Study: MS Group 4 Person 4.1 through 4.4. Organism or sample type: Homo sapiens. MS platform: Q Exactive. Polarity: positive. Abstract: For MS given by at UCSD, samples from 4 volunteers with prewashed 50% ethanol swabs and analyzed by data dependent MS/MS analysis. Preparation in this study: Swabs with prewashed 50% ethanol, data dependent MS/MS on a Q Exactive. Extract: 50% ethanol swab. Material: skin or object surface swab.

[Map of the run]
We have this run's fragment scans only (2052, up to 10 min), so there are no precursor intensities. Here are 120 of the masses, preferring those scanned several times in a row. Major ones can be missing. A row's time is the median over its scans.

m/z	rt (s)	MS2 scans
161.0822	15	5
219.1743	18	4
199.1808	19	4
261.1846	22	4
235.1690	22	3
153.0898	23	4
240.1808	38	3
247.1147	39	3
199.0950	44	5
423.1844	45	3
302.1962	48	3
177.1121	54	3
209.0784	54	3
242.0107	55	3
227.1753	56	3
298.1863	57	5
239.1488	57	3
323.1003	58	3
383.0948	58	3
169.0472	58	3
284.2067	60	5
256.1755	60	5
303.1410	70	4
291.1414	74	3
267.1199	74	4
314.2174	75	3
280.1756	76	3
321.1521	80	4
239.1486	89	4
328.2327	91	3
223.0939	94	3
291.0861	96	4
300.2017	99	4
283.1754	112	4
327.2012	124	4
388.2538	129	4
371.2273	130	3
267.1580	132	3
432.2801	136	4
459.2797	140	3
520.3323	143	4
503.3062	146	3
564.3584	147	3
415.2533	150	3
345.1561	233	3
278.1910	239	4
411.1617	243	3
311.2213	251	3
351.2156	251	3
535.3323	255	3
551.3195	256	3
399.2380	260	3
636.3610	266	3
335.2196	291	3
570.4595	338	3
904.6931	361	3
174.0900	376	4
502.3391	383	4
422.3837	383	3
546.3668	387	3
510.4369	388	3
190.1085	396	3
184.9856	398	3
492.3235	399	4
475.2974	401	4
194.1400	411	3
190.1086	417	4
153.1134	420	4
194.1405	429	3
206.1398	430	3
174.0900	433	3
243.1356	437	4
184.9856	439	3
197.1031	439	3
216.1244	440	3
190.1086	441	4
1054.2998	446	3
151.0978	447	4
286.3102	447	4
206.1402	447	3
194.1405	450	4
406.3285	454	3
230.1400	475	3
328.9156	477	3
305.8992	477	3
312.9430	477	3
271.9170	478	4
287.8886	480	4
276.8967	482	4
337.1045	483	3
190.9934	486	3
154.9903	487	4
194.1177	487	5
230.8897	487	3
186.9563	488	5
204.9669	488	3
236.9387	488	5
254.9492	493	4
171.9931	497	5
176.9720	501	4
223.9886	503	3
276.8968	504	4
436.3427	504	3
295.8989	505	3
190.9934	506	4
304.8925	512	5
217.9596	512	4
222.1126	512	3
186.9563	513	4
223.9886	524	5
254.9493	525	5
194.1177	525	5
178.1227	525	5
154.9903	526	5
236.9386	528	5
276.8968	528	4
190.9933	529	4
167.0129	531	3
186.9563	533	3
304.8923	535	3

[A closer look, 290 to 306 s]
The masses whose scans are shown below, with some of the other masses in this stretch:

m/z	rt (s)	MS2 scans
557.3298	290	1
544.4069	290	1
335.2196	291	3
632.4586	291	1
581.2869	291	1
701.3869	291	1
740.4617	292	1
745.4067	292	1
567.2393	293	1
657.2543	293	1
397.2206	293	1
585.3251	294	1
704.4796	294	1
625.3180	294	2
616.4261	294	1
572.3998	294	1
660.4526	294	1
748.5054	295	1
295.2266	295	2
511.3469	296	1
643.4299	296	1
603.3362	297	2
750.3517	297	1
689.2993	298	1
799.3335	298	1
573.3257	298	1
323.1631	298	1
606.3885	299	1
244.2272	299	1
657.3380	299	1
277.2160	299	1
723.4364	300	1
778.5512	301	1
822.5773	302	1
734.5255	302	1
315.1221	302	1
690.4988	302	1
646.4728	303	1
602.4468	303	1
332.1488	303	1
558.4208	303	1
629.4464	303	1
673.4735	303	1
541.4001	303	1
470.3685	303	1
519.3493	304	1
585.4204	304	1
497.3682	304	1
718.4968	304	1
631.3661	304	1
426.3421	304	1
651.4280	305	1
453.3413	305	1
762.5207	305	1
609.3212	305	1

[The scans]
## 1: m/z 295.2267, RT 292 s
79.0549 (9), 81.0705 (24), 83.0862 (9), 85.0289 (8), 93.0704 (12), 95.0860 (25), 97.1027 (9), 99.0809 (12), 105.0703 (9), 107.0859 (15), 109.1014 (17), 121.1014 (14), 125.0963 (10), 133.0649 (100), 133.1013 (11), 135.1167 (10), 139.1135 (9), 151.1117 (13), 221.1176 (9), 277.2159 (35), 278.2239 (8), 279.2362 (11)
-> C18H31O3+; most likely C18H30O3 as [M+H]+. No structure assigned. Confidence 0.92.
Peak assignments:
79.0549 C6H7+
81.0705 C6H9+
83.0862 C6H11+
85.0289 C4H5O2+
93.0704 C7H9+
95.0860 C7H11+
99.0809 C6H11O+ (loss of C12H20O2)
105.0703 C8H9+ (loss of C10H22O3)
107.0859 C8H11+ (loss of C10H20O3)
109.1014 C8H13+ (loss of C10H18O3)
121.1014 C9H13+ (loss of C9H18O3)
125.0963 C8H13O+ (loss of C10H18O2)
133.0649 C9H9O+
135.1167 C10H15+ (loss of C8H16O3)
151.1117 C10H15O+ (loss of C8H16O2)
277.2159 C18H29O2+ (loss of H2O)

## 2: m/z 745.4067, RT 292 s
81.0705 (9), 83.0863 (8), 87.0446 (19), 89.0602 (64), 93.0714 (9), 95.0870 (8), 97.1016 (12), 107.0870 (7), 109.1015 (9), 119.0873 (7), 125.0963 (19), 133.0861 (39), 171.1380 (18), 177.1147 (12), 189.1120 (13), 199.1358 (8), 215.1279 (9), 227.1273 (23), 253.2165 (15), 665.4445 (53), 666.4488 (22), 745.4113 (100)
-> Low-mass fragments fit 109.1015 C8H13+, 97.1016 C7H13+, 89.0602 C4H9O2+, 87.0446 C4H7O2+, 83.0863 C6H11+, 81.0705 C6H9+. Commonly read as 89.0602 (polyethylene glycol unit), though other structures fit. No formula scored well. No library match.

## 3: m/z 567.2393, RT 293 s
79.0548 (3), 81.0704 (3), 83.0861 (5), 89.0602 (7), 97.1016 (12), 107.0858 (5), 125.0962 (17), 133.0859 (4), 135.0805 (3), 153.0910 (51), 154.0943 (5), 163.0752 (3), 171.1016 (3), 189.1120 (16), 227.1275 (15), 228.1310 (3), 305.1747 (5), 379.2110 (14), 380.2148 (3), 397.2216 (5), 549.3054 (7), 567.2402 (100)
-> C26H40NaO12+; most likely C26H40O12 as [M+Na]+. No structure assigned. Confidence 0.78.
Peak assignments:
79.0548 C6H7+
81.0704 C6H9+
83.0861 C6H11+
89.0602 C4H9O2+
97.1016 C7H13+
107.0858 C8H11+
125.0962 C8H13O+
135.0805 C9H11O+
153.0910 C9H13O2+
163.0752 C10H11O2+
171.1016 C9H15O3+
189.1120 C9H17O4+
227.1275 C12H19O4+
567.2402 precursor

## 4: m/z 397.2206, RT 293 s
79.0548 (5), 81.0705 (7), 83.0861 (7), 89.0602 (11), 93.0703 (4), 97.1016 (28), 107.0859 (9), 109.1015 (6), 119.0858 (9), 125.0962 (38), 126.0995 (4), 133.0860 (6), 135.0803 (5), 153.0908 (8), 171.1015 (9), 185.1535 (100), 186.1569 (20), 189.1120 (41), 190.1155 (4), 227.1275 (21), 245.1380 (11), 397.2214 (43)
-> Tentative formulas, best first: C21H33O7+, score 0.72. If C21H33O7+: assigned ions: 245.1380 C12H21O5+, 227.1275 C12H19O4+, 189.1120 C9H17O4+, 185.1535 C11H21O2+, 171.1015 C9H15O3+, 153.0908 C9H13O2+, 135.0803 C9H11O+, 125.0962 C8H13O+, 119.0858 C9H11+, 109.1015 C8H13+, 107.0859 C8H11+, 97.1016 C7H13+, 89.0602 C4H9O2+, 83.0861 C6H11+, 81.0705 C6H9+, 79.0548 C6H7+. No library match.

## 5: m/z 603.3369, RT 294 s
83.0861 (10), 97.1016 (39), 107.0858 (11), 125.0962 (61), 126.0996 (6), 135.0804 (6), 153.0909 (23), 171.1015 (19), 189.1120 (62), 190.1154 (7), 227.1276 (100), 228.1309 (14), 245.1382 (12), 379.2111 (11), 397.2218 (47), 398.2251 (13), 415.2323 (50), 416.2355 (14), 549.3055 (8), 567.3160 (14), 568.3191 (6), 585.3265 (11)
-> Tentative composition C30H51O12+.
Peak assignments:
83.0861 C6H11+
97.1016 C7H13+
107.0858 C8H11+
125.0962 C8H13O+
135.0804 C9H11O+
153.0909 C9H13O2+
171.1015 C9H15O3+
189.1120 C9H17O4+
227.1276 C12H19O4+
245.1382 C12H21O5+
379.2111 C21H31O6+
397.2218 C21H33O7+
415.2323 C21H35O8+ (loss of C9H16O4)
549.3055 C30H45O9+ (loss of 3 H2O)
567.3160 C30H47O10+ (loss of 2 H2O)
585.3265 C30H49O11+ (loss of H2O)

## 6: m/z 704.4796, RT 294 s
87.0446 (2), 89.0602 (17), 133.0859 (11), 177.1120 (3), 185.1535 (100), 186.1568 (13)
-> [M+NH4]+ of C33H66O14; best candidate, uncertain: CCCCCCCCC(=O)OCCOCCOCCOCCOCCOCCOCCOCCOCCOCCOCCOCCO. Confidence 0.68. Class: Fatty Acyls.
Candidates for C33H66O14 [M+NH4]+, with the chance of each:
CCCCCCCCC(=O)OCCOCCOCCOCCOCCOCCOCCOCCOCCOCCOCCOCCO: 68%
not listed: 32%
Peak assignments:
89.0602 C4H9O2+
185.1535 C11H21O2+

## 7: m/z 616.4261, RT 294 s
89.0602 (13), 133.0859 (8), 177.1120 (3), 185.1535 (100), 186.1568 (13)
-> [M+NH4]+ of C29H58O12; best candidate, uncertain: CCCCCCCCC(=O)OCCOCCOCCOCCOCCOCCOCCOCCOCCOCCO. Confidence 0.64. Class: Fatty Acyls.
Candidates for C29H58O12 [M+NH4]+, with the chance of each:
CCCCCCCCC(=O)OCCOCCOCCOCCOCCOCCOCCOCCOCCOCCO: 64%
not listed: 36%
Peak assignments:
89.0602 C4H9O2+
185.1535 C11H21O2+

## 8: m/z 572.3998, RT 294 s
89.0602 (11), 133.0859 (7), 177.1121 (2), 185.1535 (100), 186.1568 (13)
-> [M+NH4]+ of C27H54O11; best candidate, uncertain: CCCCCCCCC(=O)OCCOCCOCCOCCOCCOCCOCCOCCOCCO. Confidence 0.62. Class: Fatty Acyls.
Candidates for C27H54O11 [M+NH4]+, with the chance of each:
CCCCCCCCC(=O)OCCOCCOCCOCCOCCOCCOCCOCCOCCO: 62%
not listed: 38%
Peak assignments:
89.0602 C4H9O2+
185.1535 C11H21O2+

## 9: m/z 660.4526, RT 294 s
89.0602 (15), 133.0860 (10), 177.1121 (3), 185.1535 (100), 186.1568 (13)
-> [M+NH4]+ of C31H62O13, probably CCCCCCCCC(=O)OCCOCCOCCOCCOCCOCCOCCOCCOCCOCCOCCO. Confidence 0.72. Class: Fatty Acyls.
Candidates for C31H62O13 [M+NH4]+, with the chance of each:
CCCCCCCCC(=O)OCCOCCOCCOCCOCCOCCOCCOCCOCCOCCOCCO: 72%
not listed: 28%
Peak assignments:
89.0602 C4H9O2+
185.1535 C11H21O2+

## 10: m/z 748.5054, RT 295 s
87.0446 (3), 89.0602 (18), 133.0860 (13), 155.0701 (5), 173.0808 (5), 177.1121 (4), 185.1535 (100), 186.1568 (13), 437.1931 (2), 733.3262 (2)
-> [M+NH4]+ of C35H70O15; best candidate, uncertain: CCCCCCCCC(=O)OCCOCCOCCOCCOCCOCCOCCOCCOCCOCCOCCOCCOCCO. Confidence 0.64. Class: Fatty Acyls.
Candidates for C35H70O15 [M+NH4]+, with the chance of each:
CCCCCCCCC(=O)OCCOCCOCCOCCOCCOCCOCCOCCOCCOCCOCCOCCOCCO: 64%
not listed: 36%
Peak assignments:
89.0602 C4H9O2+
155.0701 C8H11O3+
173.0808 C8H13O4+
185.1535 C11H21O2+

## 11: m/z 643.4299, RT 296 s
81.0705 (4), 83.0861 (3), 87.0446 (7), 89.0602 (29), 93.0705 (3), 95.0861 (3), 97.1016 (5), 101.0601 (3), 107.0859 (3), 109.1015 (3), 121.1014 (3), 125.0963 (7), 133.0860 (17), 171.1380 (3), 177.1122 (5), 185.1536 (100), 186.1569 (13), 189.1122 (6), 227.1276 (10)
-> Comes out with scan 9, and the two masses fit one molecule, C31H62O13, as [M+NH4]+ there and [M+H]+ here. From this scan alone: Low-mass fragments fit 89.0602 C4H9O2+, 87.0446 C4H7O2+. Commonly read as 89.0602 (polyethylene glycol unit), though other structures fit. Tentative formulas, best first: C31H63O13+, score 0.09. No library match.

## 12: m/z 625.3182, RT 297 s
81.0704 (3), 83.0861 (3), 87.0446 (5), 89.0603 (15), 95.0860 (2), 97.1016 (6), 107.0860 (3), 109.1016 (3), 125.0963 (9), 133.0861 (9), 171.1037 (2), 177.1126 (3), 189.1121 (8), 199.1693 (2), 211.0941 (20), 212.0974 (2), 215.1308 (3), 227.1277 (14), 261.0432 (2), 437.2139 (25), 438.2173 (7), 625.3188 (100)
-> Tentative composition C30H50NaO12+.
Peak assignments:
81.0704 C6H9+
83.0861 C6H11+
87.0446 C4H7O2+
89.0603 C4H9O2+
95.0860 C7H11+
97.1016 C7H13+
107.0860 C8H11+
109.1016 C8H13+
125.0963 C8H13O+
189.1121 C9H17O4+
199.1693 C12H23O2+
211.0941 C9H16NaO4+
227.1277 C12H19O4+
437.2139 C21H34NaO8+ (loss of C9H16O4)
625.3188 precursor

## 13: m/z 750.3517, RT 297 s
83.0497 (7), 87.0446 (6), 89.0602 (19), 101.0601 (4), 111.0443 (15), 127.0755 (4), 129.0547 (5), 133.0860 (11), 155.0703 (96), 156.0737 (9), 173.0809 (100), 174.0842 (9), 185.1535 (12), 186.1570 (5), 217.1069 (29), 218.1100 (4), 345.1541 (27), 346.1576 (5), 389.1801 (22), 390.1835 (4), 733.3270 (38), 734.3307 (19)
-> Mass differences fit NH3 to 733.3270. Low-mass fragments fit 89.0602 C4H9O2+, 87.0446 C4H7O2+, 83.0497 C5H7O+. Commonly read as 89.0602 (polyethylene glycol unit), though other structures fit. No formula scored well. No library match.

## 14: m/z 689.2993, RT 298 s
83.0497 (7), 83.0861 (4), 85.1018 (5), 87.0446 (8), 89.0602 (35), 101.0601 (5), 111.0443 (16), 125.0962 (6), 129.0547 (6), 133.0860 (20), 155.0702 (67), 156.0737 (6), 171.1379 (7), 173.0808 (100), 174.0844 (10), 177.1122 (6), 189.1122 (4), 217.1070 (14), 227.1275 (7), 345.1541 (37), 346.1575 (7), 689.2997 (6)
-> Tentative composition C32H49O16+. Confidence 0.68.
Peak assignments:
83.0497 C5H7O+
83.0861 C6H11+
85.1018 C6H13+
87.0446 C4H7O2+
89.0602 C4H9O2+
101.0601 C5H9O2+
111.0443 C6H7O2+
125.0962 C8H13O+
129.0547 C6H9O3+
155.0702 C8H11O3+
171.1379 C10H19O2+
173.0808 C8H13O4+
189.1122 C9H17O4+
217.1070 C10H17O5+
227.1275 C12H19O4+
345.1541 C16H25O8+
689.2997 precursor

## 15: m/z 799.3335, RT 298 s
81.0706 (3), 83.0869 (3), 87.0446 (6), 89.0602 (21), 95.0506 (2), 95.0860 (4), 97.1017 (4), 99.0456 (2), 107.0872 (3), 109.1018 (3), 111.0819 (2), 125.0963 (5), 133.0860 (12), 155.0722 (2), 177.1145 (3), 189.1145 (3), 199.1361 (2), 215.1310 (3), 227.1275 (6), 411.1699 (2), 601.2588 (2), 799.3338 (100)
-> Low-mass fragments fit 109.1018 C8H13+, 97.1017 C7H13+, 95.0860 C7H11+, 89.0602 C4H9O2+, 87.0446 C4H7O2+, 81.0706 C6H9+. Commonly read as 89.0602 (polyethylene glycol unit), though other structures fit. No formula scored well. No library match.

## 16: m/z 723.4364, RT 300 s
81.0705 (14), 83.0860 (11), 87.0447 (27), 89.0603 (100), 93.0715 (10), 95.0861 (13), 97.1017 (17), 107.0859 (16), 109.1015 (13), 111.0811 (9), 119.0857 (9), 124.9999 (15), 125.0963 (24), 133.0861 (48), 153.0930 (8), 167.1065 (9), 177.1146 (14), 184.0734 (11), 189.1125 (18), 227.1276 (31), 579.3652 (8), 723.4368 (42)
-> Low-mass fragments fit 119.0857 C9H11+, 111.0811 C7H11O+, 109.1015 C8H13+, 107.0859 C8H11+, 97.1017 C7H13+, 95.0861 C7H11+, 89.0603 C4H9O2+, 87.0447 C4H7O2+, 83.0860 C6H11+, 81.0705 C6H9+. Commonly read as 89.0603 (polyethylene glycol unit), though other structures fit. No formula scored well. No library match.

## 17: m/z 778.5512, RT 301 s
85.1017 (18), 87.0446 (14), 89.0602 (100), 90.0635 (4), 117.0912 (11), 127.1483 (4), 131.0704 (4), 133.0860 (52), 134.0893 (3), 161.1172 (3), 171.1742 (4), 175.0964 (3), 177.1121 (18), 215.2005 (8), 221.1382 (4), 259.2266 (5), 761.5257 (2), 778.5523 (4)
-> Tentatively CCCCCCCCCOCCOCCOCCOCCOCCOCCOCCOCCOCCOCCOCCOCCOCCOCCO or a related isomer (C37H76O15, [M+NH4]+). Confidence 0.51.
Candidates for C37H76O15 [M+NH4]+, with the chance of each:
CCCCCCCCCOCCOCCOCCOCCOCCOCCOCCOCCOCCOCCOCCOCCOCCOCCO: 38%
not listed: 62%
Peak assignments:
85.1017 C6H13+
87.0446 C4H7O2+
89.0602 C4H9O2+
117.0912 C6H13O2+
131.0704 C6H11O3+
215.2005 C13H27O2+
221.1382 C10H21O5+
259.2266 C15H31O3+
778.5523 precursor

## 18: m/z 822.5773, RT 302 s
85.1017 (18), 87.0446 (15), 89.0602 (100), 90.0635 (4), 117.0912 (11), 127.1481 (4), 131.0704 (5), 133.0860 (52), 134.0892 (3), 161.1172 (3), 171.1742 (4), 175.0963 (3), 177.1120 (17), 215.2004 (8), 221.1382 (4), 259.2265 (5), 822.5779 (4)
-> Tentatively CCCCCCCCCOCCOCCOCCOCCOCCOCCOCCOCCOCCOCCOCCOCCOCCOCCOCCO or a related isomer (C39H80O16, [M+NH4]+). Confidence 0.50. Class: Organooxygen compounds.
Candidates for C39H80O16 [M+NH4]+, with the chance of each:
CCCCCCCCCOCCOCCOCCOCCOCCOCCOCCOCCOCCOCCOCCOCCOCCOCCOCCO: 34%
CCCCCCC(C)COCCOCCOCCOCCOCCOCCOCCOCCOCCOCCOCCOCCOCCOCCOCCO (in silico): 3%
not listed: 63%
Peak assignments:
85.1017 C6H13+
87.0446 C4H7O2+
89.0602 C4H9O2+
117.0912 C6H13O2+
131.0704 C6H11O3+
171.1742 C11H23O+
215.2004 C13H27O2+
259.2265 C15H31O3+
822.5779 precursor

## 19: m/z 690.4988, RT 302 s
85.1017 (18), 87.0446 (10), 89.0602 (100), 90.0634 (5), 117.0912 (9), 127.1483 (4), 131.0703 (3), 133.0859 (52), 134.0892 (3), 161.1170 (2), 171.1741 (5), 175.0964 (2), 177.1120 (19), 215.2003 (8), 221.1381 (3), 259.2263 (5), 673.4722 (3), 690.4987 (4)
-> [M+NH4]+ of C33H68O13; best candidate, uncertain: CCCCCCCCCOCCOCCOCCOCCOCCOCCOCCOCCOCCOCCOCCOCCO. Confidence 0.52. Class: Organooxygen compounds.
Candidates for C33H68O13 [M+NH4]+, with the chance of each:
CCCCCCCCCOCCOCCOCCOCCOCCOCCOCCOCCOCCOCCOCCOCCO: 52%
not listed: 48%
Peak assignments:
85.1017 C6H13+
87.0446 C4H7O2+
89.0602 C4H9O2+
117.0912 C6H13O2+
127.1483 C9H19+
171.1741 C11H23O+
215.2003 C13H27O2+
259.2263 C15H31O3+
690.4987 precursor

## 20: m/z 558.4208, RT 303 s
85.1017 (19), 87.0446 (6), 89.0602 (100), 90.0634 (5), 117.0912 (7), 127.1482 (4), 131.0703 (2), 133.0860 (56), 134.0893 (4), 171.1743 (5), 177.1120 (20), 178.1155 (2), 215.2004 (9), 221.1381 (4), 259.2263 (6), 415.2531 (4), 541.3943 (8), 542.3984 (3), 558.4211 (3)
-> [M+NH4]+ of C27H56O10; best candidate, uncertain: CCCCCCCCCOCCOCCOCCOCCOCCOCCOCCOCCOCCO. Confidence 0.70. Class: Organooxygen compounds.
Candidates for C27H56O10 [M+NH4]+, with the chance of each:
CCCCCCCCCOCCOCCOCCOCCOCCOCCOCCOCCOCCO: 70%
not listed: 30%
Peak assignments:
85.1017 C6H13+
87.0446 C4H7O2+
89.0602 C4H9O2+
117.0912 C6H13O2+
127.1482 C9H19+
171.1743 C11H23O+
215.2004 C13H27O2+
221.1381 C10H21O5+
259.2263 C15H31O3+
415.2531 C18H39O10+ (loss of C9H21N)
541.3943 C27H57O10+ (loss of NH3)
558.4211 precursor

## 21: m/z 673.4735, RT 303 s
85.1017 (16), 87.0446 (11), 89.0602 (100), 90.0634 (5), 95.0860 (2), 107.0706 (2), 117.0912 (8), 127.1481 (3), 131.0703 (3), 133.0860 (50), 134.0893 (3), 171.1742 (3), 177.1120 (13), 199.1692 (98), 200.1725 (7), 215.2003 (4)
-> Appears at about the same time as scan 19, and the two masses fit one molecule, C33H68O13, as [M+NH4]+ there and [M+H]+ here. That would make the ion C33H69O13+.
Peak assignments:
85.1017 C6H13+
87.0446 C4H7O2+
89.0602 C4H9O2+
117.0912 C6H13O2+
199.1692 C12H23O2+

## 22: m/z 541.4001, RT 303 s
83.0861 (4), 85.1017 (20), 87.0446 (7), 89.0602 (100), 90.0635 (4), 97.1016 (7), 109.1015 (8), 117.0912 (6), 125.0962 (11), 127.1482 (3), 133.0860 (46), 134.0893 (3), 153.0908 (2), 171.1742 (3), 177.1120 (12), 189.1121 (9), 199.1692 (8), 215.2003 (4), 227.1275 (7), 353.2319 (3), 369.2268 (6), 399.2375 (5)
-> Low-mass fragments fit 109.1015 C8H13+, 97.1016 C7H13+, 89.0602 C4H9O2+, 87.0446 C4H7O2+, 85.1017 C6H13+. Commonly read as 89.0602 (polyethylene glycol unit), though other structures fit. No formula scored well. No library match.

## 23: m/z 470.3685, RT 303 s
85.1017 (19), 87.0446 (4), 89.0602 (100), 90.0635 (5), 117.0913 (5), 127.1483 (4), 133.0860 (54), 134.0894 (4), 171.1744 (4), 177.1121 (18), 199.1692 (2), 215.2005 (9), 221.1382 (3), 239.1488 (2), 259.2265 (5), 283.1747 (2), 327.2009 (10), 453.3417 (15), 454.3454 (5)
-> [M+NH4]+ of C23H48O8; best candidate, uncertain: CCCCCCCCCOCCOCCOCCOCCOCCOCCOCCO. Confidence 0.62. Class: Organooxygen compounds.
Candidates for C23H48O8 [M+NH4]+, with the chance of each:
CCCCCCCCCOCCOCCOCCOCCOCCOCCOCCO: 62%
not listed: 38%
Peak assignments:
85.1017 C6H13+
87.0446 C4H7O2+
89.0602 C4H9O2+
117.0913 C6H13O2+
171.1744 C11H23O+
215.2005 C13H27O2+
327.2009 C14H31O8+ (loss of C9H21N)
453.3417 C23H49O8+ (loss of NH3)

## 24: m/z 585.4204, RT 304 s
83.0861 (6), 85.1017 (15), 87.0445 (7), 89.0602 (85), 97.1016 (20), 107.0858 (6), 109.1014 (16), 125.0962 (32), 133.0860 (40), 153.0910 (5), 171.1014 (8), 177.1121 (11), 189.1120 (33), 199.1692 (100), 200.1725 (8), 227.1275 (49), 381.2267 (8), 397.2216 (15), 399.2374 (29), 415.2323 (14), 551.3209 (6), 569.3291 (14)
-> C29H61O11+; most likely C29H60O11 as [M+H]+. No structure assigned. Confidence 0.82.
Candidates for C29H60O11 [M+H]+, with the chance of each:
CCCCCCCCCOCCOCCOCCOCCOCCOCCOCCOCCOCCOCCO: 34%
not listed: 66%
Peak assignments:
83.0861 C6H11+
85.1017 C6H13+
87.0445 C4H7O2+
89.0602 C4H9O2+
97.1016 C7H13+
107.0858 C8H11+
109.1014 C8H13+
125.0962 C8H13O+
153.0910 C9H13O2+
171.1014 C9H15O3+
189.1120 C9H17O4+
199.1692 C12H23O2+
227.1275 C12H19O4+

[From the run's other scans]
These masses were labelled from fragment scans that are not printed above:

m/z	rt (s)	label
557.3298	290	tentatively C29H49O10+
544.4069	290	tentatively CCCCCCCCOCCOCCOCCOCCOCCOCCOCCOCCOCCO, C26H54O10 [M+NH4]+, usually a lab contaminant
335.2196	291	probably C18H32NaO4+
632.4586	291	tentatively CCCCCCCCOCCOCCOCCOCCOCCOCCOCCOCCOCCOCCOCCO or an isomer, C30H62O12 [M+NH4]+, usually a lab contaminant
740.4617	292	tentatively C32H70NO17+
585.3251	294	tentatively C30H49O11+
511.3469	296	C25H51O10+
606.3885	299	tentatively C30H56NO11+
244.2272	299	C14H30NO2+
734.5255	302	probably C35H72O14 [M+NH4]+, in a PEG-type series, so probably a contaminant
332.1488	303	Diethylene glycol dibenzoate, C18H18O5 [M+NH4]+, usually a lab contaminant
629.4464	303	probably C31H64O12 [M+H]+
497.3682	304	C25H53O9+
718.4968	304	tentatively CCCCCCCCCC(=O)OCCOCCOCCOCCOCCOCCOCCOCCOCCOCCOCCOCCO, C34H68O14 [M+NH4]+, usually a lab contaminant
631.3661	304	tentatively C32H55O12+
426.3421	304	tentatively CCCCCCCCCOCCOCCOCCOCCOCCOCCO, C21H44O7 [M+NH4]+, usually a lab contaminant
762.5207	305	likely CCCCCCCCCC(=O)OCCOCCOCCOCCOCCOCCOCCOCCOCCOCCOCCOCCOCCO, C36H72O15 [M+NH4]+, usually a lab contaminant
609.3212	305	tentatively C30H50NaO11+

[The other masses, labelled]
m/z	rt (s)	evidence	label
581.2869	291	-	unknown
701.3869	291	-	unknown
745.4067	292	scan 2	unknown
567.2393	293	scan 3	probably C26H40O12 [M+Na]+
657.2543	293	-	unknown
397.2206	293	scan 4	unknown
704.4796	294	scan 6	tentatively CCCCCCCCC(=O)OCCOCCOCCOCCOCCOCCOCCOCCOCCOCCOCCOCCO, C33H66O14 [M+NH4]+, usually a lab contaminant
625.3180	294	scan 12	tentatively C30H50NaO12+
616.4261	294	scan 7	tentatively CCCCCCCCC(=O)OCCOCCOCCOCCOCCOCCOCCOCCOCCOCCO, C29H58O12 [M+NH4]+, usually a lab contaminant
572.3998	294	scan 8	tentatively CCCCCCCCC(=O)OCCOCCOCCOCCOCCOCCOCCOCCOCCO, C27H54O11 [M+NH4]+, usually a lab contaminant
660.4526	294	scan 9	likely CCCCCCCCC(=O)OCCOCCOCCOCCOCCOCCOCCOCCOCCOCCOCCO, C31H62O13 [M+NH4]+, usually a lab contaminant
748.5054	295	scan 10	tentatively CCCCCCCCC(=O)OCCOCCOCCOCCOCCOCCOCCOCCOCCOCCOCCOCCOCCO, C35H70O15 [M+NH4]+, usually a lab contaminant
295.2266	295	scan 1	probably C18H30O3 [M+H]+
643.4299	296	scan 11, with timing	probably [M+H]+ of the molecule that gives 660.4526 (C31H62O13), usually a lab contaminant
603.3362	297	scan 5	tentatively C30H51O12+
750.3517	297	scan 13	unknown
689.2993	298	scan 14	tentatively C32H49O16+
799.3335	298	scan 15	unknown
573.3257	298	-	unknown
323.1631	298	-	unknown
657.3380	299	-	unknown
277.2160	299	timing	probably [M+H-H2O]+ of the molecule that gives 295.2266 (C18H30O3)
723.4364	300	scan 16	unknown
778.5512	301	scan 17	tentatively CCCCCCCCCOCCOCCOCCOCCOCCOCCOCCOCCOCCOCCOCCOCCOCCOCCO or an isomer, C37H76O15 [M+NH4]+, usually a lab contaminant
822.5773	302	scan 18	tentatively CCCCCCCCCOCCOCCOCCOCCOCCOCCOCCOCCOCCOCCOCCOCCOCCOCCOCCO or an isomer, C39H80O16 [M+NH4]+, usually a lab contaminant
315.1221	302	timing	probably [M+H]+ of the molecule that gives 332.1488 (Diethylene glycol dibenzoate), usually a lab contaminant
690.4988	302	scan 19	tentatively CCCCCCCCCOCCOCCOCCOCCOCCOCCOCCOCCOCCOCCOCCOCCO, C33H68O13 [M+NH4]+, usually a lab contaminant
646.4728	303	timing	probably [M+NH4]+ of the molecule that gives 629.4464 (C31H64O12)
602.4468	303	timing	probably [M+NH4]+ of the molecule that gives 585.4204 (C29H60O11)
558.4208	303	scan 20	tentatively CCCCCCCCCOCCOCCOCCOCCOCCOCCOCCOCCOCCO, C27H56O10 [M+NH4]+, usually a lab contaminant
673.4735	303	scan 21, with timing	probably [M+H]+ of the molecule that gives 690.4988 (C33H68O13), usually a lab contaminant
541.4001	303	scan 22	unknown
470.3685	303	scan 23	tentatively CCCCCCCCCOCCOCCOCCOCCOCCOCCOCCO, C23H48O8 [M+NH4]+, usually a lab contaminant
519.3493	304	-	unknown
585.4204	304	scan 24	probably C29H60O11 [M+H]+
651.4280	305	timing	probably [M+Na]+ of the molecule that gives 629.4464 (C31H64O12)
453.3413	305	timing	probably [M+H]+ of the molecule that gives 470.3685 (tentatively CCCCCCCCCOCCOCCOCCOCCOCCOCCOCCO), usually a lab contaminant

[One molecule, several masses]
- At 294 s, 2 masses probably come from one molecule, likely CCCCCCCCC(=O)OCCOCCOCCOCCOCCOCCOCCOCCOCCOCCOCCO (C31H62O13), usually a lab contaminant: 660.4526 [M+NH4]+ and 643.4299 [M+H]+.
- At 295 s, 2 masses probably come from one molecule, C18H30O3: 295.2266 [M+H]+ and 277.2160 [M+H-H2O]+.
- At 302 s, 2 masses probably come from one molecule, tentatively CCCCCCCCCOCCOCCOCCOCCOCCOCCOCCOCCOCCOCCOCCOCCO (C33H68O13), usually a lab contaminant: 690.4988 [M+NH4]+ and 673.4735 [M+H]+.
- At 303 s, 2 masses probably come from one molecule, Diethylene glycol dibenzoate (C18H18O5), usually a lab contaminant: 332.1488 [M+NH4]+ and 315.1221 [M+H]+.
- At 303 s, 3 masses probably come from one molecule, C31H64O12: 629.4464 [M+H]+, 651.4280 [M+Na]+ and 646.4728 [M+NH4]+.
- At 303 s, 2 masses probably come from one molecule, tentatively CCCCCCCCCOCCOCCOCCOCCOCCOCCOCCO (C23H48O8), usually a lab contaminant: 470.3685 [M+NH4]+ and 453.3413 [M+H]+.
- At 304 s, 2 masses probably come from one molecule, C29H60O11: 585.4204 [M+H]+ and 602.4468 [M+NH4]+.